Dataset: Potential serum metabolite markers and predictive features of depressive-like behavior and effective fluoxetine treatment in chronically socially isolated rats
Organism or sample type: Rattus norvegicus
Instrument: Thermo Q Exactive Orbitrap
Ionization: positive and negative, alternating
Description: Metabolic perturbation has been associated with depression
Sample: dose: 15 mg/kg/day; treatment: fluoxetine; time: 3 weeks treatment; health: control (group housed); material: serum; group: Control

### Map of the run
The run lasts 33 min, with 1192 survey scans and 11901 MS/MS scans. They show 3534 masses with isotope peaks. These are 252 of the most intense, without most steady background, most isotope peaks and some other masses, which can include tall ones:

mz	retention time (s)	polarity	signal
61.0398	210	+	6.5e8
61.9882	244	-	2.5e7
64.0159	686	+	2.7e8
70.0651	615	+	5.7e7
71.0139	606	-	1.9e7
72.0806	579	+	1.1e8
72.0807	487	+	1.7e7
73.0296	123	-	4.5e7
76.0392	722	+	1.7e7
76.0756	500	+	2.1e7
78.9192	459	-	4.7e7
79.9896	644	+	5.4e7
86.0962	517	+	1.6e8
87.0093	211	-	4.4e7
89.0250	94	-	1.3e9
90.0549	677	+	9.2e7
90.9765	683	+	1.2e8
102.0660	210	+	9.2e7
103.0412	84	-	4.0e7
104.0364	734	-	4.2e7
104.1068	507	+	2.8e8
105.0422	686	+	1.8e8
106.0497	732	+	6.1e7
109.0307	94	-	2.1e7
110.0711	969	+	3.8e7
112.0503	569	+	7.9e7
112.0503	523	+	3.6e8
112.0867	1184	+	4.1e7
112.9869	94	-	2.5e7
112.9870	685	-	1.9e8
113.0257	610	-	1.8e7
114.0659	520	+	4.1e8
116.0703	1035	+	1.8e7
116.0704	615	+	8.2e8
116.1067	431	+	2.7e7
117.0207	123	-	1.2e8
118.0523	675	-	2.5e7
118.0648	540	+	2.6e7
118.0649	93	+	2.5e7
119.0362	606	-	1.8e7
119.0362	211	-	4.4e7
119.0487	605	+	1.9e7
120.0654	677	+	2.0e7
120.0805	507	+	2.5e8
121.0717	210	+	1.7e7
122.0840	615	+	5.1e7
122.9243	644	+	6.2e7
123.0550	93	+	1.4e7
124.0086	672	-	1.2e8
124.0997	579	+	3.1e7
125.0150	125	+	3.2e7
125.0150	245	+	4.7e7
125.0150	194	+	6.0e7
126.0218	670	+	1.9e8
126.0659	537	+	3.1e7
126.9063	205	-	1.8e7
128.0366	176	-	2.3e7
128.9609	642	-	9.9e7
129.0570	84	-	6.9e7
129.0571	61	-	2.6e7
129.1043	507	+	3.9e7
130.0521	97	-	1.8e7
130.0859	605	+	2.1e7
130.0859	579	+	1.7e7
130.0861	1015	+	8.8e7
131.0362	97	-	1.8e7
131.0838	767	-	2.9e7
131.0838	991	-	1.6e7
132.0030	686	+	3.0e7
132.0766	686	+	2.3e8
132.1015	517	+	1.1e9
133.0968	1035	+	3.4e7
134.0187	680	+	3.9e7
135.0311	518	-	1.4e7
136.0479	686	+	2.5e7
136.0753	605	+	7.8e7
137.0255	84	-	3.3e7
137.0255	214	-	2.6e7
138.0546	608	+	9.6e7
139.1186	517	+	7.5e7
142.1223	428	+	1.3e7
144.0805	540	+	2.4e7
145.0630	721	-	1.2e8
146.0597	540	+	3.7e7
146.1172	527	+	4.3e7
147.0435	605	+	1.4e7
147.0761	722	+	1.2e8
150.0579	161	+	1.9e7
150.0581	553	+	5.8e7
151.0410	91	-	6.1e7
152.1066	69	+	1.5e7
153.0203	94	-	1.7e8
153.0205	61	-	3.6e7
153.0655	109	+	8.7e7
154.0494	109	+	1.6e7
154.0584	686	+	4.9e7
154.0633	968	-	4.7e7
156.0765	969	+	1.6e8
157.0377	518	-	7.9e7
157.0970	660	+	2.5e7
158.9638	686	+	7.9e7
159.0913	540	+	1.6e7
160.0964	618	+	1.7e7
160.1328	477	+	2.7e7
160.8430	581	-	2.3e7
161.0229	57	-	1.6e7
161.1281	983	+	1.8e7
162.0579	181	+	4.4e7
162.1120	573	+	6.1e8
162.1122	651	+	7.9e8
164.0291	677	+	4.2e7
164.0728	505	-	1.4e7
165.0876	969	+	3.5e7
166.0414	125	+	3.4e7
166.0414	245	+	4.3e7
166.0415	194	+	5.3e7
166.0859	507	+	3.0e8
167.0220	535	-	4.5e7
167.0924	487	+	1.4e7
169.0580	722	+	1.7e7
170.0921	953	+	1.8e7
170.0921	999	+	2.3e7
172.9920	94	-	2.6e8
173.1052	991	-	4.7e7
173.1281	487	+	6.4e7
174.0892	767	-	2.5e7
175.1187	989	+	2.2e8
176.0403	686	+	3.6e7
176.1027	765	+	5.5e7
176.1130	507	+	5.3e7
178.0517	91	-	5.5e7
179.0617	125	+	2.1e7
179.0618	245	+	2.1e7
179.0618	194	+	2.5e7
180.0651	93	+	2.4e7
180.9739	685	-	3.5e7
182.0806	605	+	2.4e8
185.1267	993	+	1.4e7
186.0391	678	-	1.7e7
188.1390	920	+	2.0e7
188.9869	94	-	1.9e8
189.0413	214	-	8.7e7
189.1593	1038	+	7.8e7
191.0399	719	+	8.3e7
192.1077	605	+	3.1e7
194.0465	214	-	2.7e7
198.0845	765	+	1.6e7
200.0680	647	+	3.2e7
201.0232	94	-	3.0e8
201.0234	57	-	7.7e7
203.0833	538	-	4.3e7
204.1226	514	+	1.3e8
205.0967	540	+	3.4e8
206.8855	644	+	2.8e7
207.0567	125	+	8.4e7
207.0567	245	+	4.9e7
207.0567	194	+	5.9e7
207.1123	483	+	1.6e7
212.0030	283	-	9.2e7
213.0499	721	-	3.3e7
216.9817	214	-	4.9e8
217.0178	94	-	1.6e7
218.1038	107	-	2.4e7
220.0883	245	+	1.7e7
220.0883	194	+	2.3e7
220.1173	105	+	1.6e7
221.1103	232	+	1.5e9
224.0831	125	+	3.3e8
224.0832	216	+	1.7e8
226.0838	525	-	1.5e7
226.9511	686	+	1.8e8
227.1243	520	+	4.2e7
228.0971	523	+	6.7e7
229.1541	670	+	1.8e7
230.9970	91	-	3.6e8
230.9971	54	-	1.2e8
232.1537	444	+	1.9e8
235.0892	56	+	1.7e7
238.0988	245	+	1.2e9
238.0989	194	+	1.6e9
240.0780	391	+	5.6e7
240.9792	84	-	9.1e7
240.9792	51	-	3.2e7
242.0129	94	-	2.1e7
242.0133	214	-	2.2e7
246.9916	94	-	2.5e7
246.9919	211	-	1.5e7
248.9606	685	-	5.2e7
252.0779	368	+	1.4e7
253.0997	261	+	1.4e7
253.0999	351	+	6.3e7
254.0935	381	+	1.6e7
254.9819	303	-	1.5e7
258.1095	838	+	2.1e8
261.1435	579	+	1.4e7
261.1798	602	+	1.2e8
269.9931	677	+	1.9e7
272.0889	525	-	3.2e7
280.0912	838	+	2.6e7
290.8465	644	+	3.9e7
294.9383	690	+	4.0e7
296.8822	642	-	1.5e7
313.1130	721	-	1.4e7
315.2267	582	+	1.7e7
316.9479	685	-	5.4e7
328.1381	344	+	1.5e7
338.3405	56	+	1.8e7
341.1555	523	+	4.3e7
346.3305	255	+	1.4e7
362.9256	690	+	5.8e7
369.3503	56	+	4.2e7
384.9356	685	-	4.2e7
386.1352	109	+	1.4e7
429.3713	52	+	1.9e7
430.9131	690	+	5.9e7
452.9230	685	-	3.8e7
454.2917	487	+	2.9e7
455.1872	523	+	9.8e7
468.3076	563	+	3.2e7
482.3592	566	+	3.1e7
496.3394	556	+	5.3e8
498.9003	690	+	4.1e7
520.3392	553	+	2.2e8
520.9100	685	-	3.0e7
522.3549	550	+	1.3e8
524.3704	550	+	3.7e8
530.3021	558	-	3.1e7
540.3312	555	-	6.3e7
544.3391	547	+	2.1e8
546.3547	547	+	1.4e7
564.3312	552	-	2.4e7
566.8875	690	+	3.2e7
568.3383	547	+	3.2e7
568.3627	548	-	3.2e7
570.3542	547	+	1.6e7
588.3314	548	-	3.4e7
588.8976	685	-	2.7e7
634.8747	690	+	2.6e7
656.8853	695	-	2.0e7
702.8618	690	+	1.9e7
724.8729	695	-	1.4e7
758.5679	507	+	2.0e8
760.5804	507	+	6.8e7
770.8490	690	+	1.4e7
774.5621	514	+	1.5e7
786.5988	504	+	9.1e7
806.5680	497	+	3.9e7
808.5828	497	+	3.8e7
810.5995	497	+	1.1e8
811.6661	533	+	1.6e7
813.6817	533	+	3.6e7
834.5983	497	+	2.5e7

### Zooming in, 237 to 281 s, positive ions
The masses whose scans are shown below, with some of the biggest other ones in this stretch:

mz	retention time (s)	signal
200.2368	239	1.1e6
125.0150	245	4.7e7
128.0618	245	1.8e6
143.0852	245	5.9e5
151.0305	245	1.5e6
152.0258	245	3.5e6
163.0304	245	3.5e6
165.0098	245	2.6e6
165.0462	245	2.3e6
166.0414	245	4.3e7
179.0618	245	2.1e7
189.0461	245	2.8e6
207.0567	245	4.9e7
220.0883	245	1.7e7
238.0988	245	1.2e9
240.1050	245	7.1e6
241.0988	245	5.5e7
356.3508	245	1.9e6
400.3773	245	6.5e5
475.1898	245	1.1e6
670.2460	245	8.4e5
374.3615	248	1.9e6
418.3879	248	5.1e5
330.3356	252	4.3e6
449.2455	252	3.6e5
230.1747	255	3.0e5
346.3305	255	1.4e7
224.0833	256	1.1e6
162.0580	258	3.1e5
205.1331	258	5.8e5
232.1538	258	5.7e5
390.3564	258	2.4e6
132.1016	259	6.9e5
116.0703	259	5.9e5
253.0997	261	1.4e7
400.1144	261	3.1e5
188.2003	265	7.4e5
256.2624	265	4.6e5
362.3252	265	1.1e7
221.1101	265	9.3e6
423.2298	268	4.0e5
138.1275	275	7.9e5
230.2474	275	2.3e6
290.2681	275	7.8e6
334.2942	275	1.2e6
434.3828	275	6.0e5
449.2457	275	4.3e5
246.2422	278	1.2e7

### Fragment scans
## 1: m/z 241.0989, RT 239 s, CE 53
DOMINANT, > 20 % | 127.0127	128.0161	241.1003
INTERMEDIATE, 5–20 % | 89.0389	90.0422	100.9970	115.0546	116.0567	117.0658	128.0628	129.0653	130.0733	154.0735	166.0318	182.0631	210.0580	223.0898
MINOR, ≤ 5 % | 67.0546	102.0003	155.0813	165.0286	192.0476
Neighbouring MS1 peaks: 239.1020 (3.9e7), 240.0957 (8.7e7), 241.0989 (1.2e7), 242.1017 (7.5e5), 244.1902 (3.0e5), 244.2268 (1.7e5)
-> Best ion formula, uncertain: C11H15N2O4+. What was isolated is the M+2 isotope of that ion.

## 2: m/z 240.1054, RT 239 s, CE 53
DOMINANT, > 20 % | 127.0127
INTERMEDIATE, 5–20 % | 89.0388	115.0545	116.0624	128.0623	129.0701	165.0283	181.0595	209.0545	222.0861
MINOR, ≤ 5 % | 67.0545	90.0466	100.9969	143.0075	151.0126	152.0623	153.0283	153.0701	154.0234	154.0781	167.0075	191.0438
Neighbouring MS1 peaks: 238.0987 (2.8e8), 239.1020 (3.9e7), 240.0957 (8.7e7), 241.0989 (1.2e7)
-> Best ion formula, uncertain: C13H17ClNO+. What was isolated is the M+2 isotope of that ion. The spectrum may be mixed.

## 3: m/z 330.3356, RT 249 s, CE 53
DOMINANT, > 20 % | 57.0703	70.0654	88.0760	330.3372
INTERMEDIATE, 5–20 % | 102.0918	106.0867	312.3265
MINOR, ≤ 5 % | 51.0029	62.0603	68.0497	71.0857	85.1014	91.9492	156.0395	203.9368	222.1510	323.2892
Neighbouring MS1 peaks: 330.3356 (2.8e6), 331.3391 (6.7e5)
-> Composition C20H44NO2+; not identified further.
Fragment ions:
- 57.0703 = C4H9+
- 71.0857 = C5H11+
- 85.1014 = C6H13+
- 312.3265 = C20H42NO+ (H2O lost)
- 330.3372 = C20H44NO2+ precursor

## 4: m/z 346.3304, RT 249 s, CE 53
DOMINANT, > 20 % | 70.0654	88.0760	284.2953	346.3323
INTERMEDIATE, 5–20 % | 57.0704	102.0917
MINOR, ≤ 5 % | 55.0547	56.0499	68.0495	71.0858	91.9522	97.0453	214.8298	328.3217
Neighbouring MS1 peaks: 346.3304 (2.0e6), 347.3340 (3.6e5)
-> [M+H]+ of C20H43NO3; a weak lead is 2-[2-(2-hydroxyethoxy)ethyl-tetradecylamino]ethanol, CCCCCCCCCCCCCCN(CCO)CCOCCO or something close to it.
Fragment ions:
- 55.0547 = C4H7+
- 56.0499 = C3H6N+
- 57.0704 = C4H9+
- 68.0495 = C4H6N+
- 70.0654 = C4H8N+
- 71.0858 = C5H11+
- 88.0760 = C4H10NO+
- 102.0917 = C5H12NO+
- 284.2953 = C18H38NO+ (C2H6O2 lost)
- 328.3217 = C20H42NO2+ (H2O lost)
- 346.3323 = C20H44NO3+ precursor

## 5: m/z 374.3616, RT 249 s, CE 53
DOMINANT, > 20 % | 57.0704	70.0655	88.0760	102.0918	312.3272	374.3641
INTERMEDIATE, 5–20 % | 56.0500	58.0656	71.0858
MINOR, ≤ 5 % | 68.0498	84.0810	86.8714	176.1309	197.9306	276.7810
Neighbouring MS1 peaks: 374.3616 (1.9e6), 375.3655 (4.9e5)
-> Composition C22H48NO3+; not identified further.
Fragment ions:
- 56.0500 = C3H6N+
- 57.0704 = C4H9+
- 58.0656 = C3H8N+
- 68.0498 = C4H6N+
- 70.0655 = C4H8N+
- 71.0858 = C5H11+
- 84.0810 = C5H10N+
- 88.0760 = C4H10NO+
- 102.0918 = C5H12NO+
- 312.3272 = C20H42NO+ (C2H6O2 lost)
- 374.3641 = C22H48NO3+ precursor

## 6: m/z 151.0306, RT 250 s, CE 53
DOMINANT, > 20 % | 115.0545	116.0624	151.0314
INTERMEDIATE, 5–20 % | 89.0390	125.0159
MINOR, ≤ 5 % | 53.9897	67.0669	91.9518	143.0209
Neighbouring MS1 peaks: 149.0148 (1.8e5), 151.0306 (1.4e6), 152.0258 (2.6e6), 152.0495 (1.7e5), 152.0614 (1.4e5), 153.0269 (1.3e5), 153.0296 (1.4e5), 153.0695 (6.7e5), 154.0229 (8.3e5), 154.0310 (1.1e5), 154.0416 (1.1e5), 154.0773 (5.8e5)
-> Composition C9H8Cl+; not identified further.
Fragment ions:
- 89.0390 = C7H5+ (C2H3Cl lost)
- 115.0545 = C9H7+ (HCl lost)
- 116.0624 = C9H8+•
- 125.0159 = C7H6Cl+ (C2H2 lost)
- 151.0314 = C9H8Cl+ precursor

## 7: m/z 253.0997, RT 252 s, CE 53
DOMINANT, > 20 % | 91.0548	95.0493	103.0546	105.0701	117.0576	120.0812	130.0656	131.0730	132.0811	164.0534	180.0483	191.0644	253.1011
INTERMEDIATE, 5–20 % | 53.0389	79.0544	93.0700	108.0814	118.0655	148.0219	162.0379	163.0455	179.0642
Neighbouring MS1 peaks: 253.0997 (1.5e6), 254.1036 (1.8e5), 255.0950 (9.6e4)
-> Ion C12H17N2O2S+, likely [M+H]+ of C12H16N2O2S; structure open.
Fragment ions:
- 53.0389 = C4H5+
- 79.0544 = C6H7+
- 91.0548 = C7H7+
- 93.0700 = C7H9+
- 95.0493 = C6H7O+
- 103.0546 = C8H7+
- 105.0701 = C8H9+
- 108.0814 = C7H10N+
- 117.0576 = C8H7N+•
- 118.0655 = C8H8N+
- 120.0812 = C8H10N+
- 130.0656 = C9H8N+
- 131.0730 = C9H9N+•
- 132.0811 = C9H10N+
- 148.0219 = C8H6NS+
- 162.0379 = C9H8NS+ (C3H9NO2 lost)
- 163.0455 = C9H9NS+•
- 164.0534 = C9H10NS+ (C3H7NO2 lost)
- 179.0642 = C9H11N2S+ (C3H6O2 lost)
- 180.0483 = C9H10NOS+ (C3H7NO lost)
- 191.0644 = C10H11N2S+ (C2H6O2 lost)
- 253.1011 = C12H17N2O2S+ precursor

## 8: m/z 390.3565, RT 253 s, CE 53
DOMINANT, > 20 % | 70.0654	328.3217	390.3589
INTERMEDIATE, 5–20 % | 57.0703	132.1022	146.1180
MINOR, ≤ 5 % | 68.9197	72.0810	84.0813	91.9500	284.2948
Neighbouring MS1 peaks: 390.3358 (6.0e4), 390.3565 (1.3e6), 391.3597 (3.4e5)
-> Best ion formula, uncertain: C22H48NO4+.
Fragment ions:
- 57.0703 = C4H9+
- 70.0654 = C4H8N+
- 72.0810 = C4H10N+
- 84.0813 = C5H10N+
- 132.1022 = C6H14NO2+
- 146.1180 = C7H16NO2+
- 284.2948 = C18H38NO+
- 328.3217 = C20H42NO2+ (C2H6O2 lost)
- 390.3589 = C22H48NO4+ precursor

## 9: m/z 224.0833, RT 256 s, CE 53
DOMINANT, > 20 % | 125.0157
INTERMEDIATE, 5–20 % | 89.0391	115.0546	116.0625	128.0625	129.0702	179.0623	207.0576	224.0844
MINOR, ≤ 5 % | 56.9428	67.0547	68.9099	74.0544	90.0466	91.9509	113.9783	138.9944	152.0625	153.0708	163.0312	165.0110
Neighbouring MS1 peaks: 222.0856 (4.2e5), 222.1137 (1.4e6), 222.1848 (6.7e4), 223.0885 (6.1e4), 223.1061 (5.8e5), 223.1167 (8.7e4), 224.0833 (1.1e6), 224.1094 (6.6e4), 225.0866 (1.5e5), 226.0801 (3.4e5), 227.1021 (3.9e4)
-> Composition C12H15ClNO+; not identified further. Class: Benzene and substituted derivatives.
Fragment ions:
- 89.0391 = C7H5+
- 115.0546 = C9H7+
- 125.0157 = C7H6Cl+ (C5H9NO lost)
- 129.0702 = C10H9+ (C2H6ClNO lost)
- 163.0312 = C10H8Cl+ (C2H7NO lost)
- 165.0110 = C9H6ClO+ (C3H9N lost)
- 179.0623 = C11H12Cl+ (CH3NO lost)
- 207.0576 = C12H12ClO+ (NH3 lost)
- 224.0844 = C12H15ClNO+ precursor

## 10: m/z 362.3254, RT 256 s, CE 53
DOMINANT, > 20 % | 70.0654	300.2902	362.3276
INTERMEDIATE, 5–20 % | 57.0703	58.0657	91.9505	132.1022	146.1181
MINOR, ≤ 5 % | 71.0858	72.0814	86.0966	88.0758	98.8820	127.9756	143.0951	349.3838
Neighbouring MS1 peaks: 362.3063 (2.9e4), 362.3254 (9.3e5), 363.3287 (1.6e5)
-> Composition C20H44NO4+; not identified further. Class: Organonitrogen compounds.
Fragment ions:
- 57.0703 = C4H9+
- 58.0657 = C3H8N+
- 70.0654 = C4H8N+
- 71.0858 = C5H11+
- 72.0814 = C4H10N+
- 86.0966 = C5H12N+
- 88.0758 = C4H10NO+
- 132.1022 = C6H14NO2+
- 146.1181 = C7H16NO2+
- 300.2902 = C18H38NO2+ (C2H6O2 lost)
- 362.3276 = C20H44NO4+ precursor

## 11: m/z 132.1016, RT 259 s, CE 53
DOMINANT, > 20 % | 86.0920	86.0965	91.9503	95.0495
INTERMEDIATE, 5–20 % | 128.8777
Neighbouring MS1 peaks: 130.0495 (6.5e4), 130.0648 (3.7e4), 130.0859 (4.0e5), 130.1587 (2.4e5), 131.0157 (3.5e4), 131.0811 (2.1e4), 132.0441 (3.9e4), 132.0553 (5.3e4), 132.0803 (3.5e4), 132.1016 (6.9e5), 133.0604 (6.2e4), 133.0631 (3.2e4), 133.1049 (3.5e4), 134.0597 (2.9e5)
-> Ion C6H14NO2+, likely [M+H]+ of C6H13NO2; structure open.
Fragment ions:
- 86.0965 = C5H12N+ (CH2O2 lost)
Candidates for C6H13NO2 [M+H]+, with the chance of each:
- Leucine, CC(C)CC(N)C(=O)O 34%
- Isoleucine, CCC(C)C(N)C(=O)O 9%
- Norleucine, CCCCC(N)C(=O)O 3%
- not listed 54%

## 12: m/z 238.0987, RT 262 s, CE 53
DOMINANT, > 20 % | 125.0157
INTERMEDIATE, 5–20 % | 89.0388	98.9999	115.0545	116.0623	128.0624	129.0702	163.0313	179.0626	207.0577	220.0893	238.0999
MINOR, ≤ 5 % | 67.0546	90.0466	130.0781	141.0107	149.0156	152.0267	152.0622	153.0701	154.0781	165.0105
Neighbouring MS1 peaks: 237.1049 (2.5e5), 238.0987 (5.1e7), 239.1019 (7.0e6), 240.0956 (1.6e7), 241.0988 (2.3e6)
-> Putatively Ketamine (C13H16ClNO, [M+H]+): CNC1(c2ccccc2Cl)CCCCC1=O. (Benzene and substituted derivatives).
Fragment ions:
- 67.0546 = C5H7+
- 89.0388 = C7H5+
- 98.9999 = C5H4Cl+
- 115.0545 = C9H7+
- 125.0157 = C7H6Cl+ chlorobenzyl
- 129.0702 = C10H9+
- 141.0107 = C7H6ClO+ (C6H11N lost)
- 149.0156 = C9H6Cl+ (C4H11NO lost)
- 152.0267 = C8H7ClN+ (C5H10O lost)
- 163.0313 = C10H8Cl+ (C3H9NO lost)
- 165.0105 = C9H6ClO+ (C4H11N lost)
- 238.0999 = C13H17ClNO+ precursor

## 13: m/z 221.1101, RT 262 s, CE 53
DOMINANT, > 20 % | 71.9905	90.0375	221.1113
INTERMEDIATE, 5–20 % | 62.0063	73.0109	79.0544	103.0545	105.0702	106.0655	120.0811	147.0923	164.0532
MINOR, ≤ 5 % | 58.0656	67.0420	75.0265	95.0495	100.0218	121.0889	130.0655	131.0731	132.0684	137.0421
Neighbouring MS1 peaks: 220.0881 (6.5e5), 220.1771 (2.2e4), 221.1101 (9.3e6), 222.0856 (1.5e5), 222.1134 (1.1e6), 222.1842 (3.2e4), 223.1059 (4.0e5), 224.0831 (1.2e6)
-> [M+H]+ of Xylazine (C12H16N2S); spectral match. N1=C(Nc2c(C)cccc2C)SCCC1. Compound class: Benzenoids / Benzene and substituted derivatives.
Fragment ions:
- 58.0656 = C3H8N+
- 62.0063 = CH4NS+
- 71.9905 = C2H2NS+
- 73.0109 = C3H5S+
- 75.0265 = C3H7S+
- 90.0375 = C3H8NS+
- 100.0218 = C4H6NS+ from *C1=NCCCS1
- 103.0545 = C8H7+
- 105.0702 = C8H9+ from *c1c(C)cccc1C
- 106.0655 = C7H8N+
- 120.0811 = C8H10N+ from *Nc1c(C)cccc1C
- 121.0889 = C8H11N+•
- 130.0655 = C9H8N+ (C3H9NS lost)
- 147.0923 = C9H11N2+ (C3H6S lost)
- 164.0532 = C9H10NS+ (C3H7N lost)
- 221.1113 = C12H17N2S+ precursor

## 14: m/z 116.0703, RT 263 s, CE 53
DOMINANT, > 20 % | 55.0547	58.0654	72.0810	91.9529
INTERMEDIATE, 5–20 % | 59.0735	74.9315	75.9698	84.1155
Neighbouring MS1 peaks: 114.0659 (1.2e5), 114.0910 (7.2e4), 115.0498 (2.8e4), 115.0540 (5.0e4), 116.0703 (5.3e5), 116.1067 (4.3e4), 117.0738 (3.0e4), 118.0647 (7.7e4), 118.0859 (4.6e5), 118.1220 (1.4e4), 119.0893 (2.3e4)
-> Composition C5H10NO2+; not identified further.
Fragment ions:
- 55.0547 = C4H7+ (CH3NO2 lost)
- 58.0654 = C3H8N+ (C2H2O2 lost)
- 72.0810 = C4H10N+ (CO2 lost)

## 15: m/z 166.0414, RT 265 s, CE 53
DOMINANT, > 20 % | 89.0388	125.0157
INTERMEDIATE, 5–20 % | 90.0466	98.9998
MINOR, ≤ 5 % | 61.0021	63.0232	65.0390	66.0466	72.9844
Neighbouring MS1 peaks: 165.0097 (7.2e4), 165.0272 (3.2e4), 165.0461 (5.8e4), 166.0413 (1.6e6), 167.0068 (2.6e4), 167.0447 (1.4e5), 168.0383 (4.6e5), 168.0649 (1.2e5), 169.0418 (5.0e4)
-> Composition C9H9ClN+; not identified further. Class: Benzene and substituted derivatives.
Fragment ions:
- 63.0232 = C5H3+
- 89.0388 = C7H5+ (C2H4ClN lost)
- 90.0466 = C7H6+•
- 98.9998 = C5H4Cl+ (C4H5N lost)
- 125.0157 = C7H6Cl+ (C2H3N lost)

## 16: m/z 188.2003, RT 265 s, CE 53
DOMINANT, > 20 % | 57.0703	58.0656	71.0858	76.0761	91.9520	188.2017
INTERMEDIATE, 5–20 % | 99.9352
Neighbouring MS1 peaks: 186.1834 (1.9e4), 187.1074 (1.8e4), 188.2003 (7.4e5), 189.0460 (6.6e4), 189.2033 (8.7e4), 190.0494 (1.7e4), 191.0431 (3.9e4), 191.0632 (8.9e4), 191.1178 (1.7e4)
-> Ion C11H26NO+, likely [M+H]+ of C11H25NO; structure open. Class: Organonitrogen compounds.
Fragment ions:
- 57.0703 = C4H9+
- 58.0656 = C3H8N+
- 71.0858 = C5H11+
- 76.0761 = C3H10NO+
- 188.2017 = C11H26NO+ precursor

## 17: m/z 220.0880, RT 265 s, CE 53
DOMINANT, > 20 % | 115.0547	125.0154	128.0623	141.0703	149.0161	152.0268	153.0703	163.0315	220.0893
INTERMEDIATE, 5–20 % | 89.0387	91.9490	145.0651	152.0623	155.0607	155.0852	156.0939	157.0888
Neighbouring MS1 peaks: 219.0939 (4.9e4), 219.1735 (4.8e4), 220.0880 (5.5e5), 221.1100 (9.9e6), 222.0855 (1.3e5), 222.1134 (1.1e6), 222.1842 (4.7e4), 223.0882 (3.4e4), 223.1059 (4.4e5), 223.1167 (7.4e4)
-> Comes out with scan 12, and together they fit one molecule, C13H16ClNO, as [M+H]+ there and [M+H-H2O]+ here. So this ion is probably C13H15ClN+.
Fragment ions:
- 89.0387 = C7H5+
- 115.0547 = C9H7+
- 125.0154 = C7H6Cl+ (C6H9N lost)
- 128.0623 = C10H8+•
- 141.0703 = C11H9+ (C2H6ClN lost)
- 149.0161 = C9H6Cl+ (C4H9N lost)
- 152.0268 = C8H7ClN+ (C5H8 lost)
- 155.0852 = C12H11+ (CH4ClN lost)
- 156.0939 = C12H12+•
- 157.0888 = C11H11N+•
- 163.0315 = C10H8Cl+ (C3H7N lost)
- 220.0893 = C13H15ClN+ precursor

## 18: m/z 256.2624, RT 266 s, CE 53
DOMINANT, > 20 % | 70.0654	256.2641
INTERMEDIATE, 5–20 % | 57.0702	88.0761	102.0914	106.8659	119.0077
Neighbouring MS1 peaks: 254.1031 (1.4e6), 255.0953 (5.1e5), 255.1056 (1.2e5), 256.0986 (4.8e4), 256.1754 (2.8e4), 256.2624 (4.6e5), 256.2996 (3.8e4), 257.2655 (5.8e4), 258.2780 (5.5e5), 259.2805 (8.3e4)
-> [M+H]+ of C16H33NO; a weak lead is 4-Dodecylmorpholine, CCCCCCCCCCCCN1CCOCC1 or something close to it. Class: Organonitrogen compounds.
Fragment ions:
- 57.0702 = C4H9+
- 70.0654 = C4H8N+
- 88.0761 = C4H10NO+
- 102.0914 = C5H12NO+
- 256.2641 = C16H34NO+ precursor

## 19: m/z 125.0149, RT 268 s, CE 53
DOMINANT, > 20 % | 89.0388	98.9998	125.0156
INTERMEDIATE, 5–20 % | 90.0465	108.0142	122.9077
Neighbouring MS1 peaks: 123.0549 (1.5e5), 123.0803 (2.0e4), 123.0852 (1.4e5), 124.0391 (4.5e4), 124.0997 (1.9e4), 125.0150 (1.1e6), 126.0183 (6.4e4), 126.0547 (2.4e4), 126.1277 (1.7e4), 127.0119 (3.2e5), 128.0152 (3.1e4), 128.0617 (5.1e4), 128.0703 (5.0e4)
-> Comes out with scan 12, which has this ion among its fragments, so it may be a piece formed before the scan. Going by this scan only: Composition C7H6Cl+; not identified further.
Fragment ions:
- 89.0388 = C7H5+ (HCl lost)
- 90.0465 = C7H6+•
- 98.9998 = C5H4Cl+ (C2H2 lost)
- 125.0156 = C7H6Cl+ precursor

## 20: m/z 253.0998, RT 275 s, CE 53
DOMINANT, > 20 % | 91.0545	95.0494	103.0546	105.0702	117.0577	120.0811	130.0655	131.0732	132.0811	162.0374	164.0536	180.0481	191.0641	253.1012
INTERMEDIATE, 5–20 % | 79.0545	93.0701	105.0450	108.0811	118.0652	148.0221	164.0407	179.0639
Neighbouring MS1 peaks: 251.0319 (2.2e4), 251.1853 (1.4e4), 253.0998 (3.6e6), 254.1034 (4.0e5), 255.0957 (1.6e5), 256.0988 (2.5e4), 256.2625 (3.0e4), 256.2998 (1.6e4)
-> Ion C12H17N2O2S+, likely [M+H]+ of C12H16N2O2S; structure open.
Fragment ions:
- 79.0545 = C6H7+
- 91.0545 = C7H7+
- 93.0701 = C7H9+
- 95.0494 = C6H7O+
- 103.0546 = C8H7+
- 105.0450 = C6H5N2+
- 105.0702 = C8H9+
- 108.0811 = C7H10N+
- 117.0577 = C8H7N+•
- 118.0652 = C8H8N+
- 120.0811 = C8H10N+
- 130.0655 = C9H8N+
- 131.0732 = C9H9N+•
- 132.0811 = C9H10N+
- 148.0221 = C8H6NS+
- 162.0374 = C9H8NS+ (C3H9NO2 lost)
- 164.0407 = C8H8N2S+•
- 164.0536 = C9H10NS+ (C3H7NO2 lost)
- 179.0639 = C9H11N2S+ (C3H6O2 lost)
- 180.0481 = C9H10NOS+ (C3H7NO lost)
- 191.0641 = C10H11N2S+ (C2H6O2 lost)
- 253.1012 = C12H17N2O2S+ precursor

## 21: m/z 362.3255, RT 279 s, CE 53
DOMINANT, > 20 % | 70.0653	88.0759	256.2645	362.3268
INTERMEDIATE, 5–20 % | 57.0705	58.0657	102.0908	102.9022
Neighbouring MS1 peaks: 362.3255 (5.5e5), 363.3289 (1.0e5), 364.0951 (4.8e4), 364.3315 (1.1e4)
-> Composition C20H44NO4+; not identified further. Class: Organonitrogen compounds.
Fragment ions:
- 57.0705 = C4H9+
- 58.0657 = C3H8N+
- 70.0653 = C4H8N+
- 88.0759 = C4H10NO+
- 102.0908 = C5H12NO+
- 256.2645 = C16H34NO+
- 362.3268 = C20H44NO4+ precursor

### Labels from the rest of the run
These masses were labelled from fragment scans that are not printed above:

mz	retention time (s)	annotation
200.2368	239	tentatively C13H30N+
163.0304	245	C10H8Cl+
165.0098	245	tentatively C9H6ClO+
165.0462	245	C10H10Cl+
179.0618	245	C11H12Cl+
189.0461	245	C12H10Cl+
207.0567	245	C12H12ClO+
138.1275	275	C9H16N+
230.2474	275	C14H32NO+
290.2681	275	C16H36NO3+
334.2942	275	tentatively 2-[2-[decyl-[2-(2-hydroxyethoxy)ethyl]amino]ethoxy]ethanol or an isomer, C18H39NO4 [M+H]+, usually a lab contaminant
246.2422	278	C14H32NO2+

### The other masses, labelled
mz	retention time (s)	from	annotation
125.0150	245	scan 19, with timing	C7H6Cl+, probably an in-source fragment of the molecule that gives 238.0988 (putatively Ketamine)
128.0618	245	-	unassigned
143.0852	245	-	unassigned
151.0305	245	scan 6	C9H8Cl+
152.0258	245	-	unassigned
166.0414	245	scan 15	C9H9ClN+
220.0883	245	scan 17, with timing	probably [M+H-H2O]+ of the molecule that gives 238.0988 (putatively Ketamine)
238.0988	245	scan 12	putatively Ketamine, C13H16ClNO [M+H]+
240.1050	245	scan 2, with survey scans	probably an isotope peak of 238.0988
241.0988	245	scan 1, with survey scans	probably an isotope peak of 238.0988
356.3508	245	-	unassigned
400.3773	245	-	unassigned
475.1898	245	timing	probably [2M+H]+ of the molecule that gives 238.0988 (putatively Ketamine)
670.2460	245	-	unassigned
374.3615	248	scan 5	C22H48NO3+
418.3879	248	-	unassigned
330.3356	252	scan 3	C20H44NO2+
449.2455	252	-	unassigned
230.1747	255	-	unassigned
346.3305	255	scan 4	tentatively 2-[2-(2-hydroxyethoxy)ethyl-tetradecylamino]ethanol or an isomer, C20H43NO3 [M+H]+, usually a lab contaminant
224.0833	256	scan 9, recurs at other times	C12H15ClNO+ (perhaps background, or a peak's tail)
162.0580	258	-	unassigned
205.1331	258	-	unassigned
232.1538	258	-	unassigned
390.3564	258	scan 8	tentatively C22H48NO4+
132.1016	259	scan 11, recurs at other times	probably C6H13NO2 [M+H]+ (perhaps background, or a peak's tail)
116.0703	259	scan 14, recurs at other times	C5H10NO2+ (perhaps background, or a peak's tail)
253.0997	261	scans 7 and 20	probably C12H16N2O2S [M+H]+
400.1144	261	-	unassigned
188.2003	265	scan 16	probably C11H25NO [M+H]+
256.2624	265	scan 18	tentatively 4-Dodecylmorpholine or an isomer, C16H33NO [M+H]+, usually a lab contaminant
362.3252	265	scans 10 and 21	C20H44NO4+
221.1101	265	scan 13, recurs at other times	putatively Xylazine, C12H16N2S [M+H]+ (perhaps background, or a peak's tail)
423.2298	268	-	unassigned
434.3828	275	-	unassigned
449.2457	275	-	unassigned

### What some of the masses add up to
- At 245 s, 4 masses probably come from one molecule, putatively Ketamine (C13H16ClNO): 238.0988 [M+H]+, 220.0883 [M+H-H2O]+, 475.1898 [2M+H]+ and 125.0150 fragment.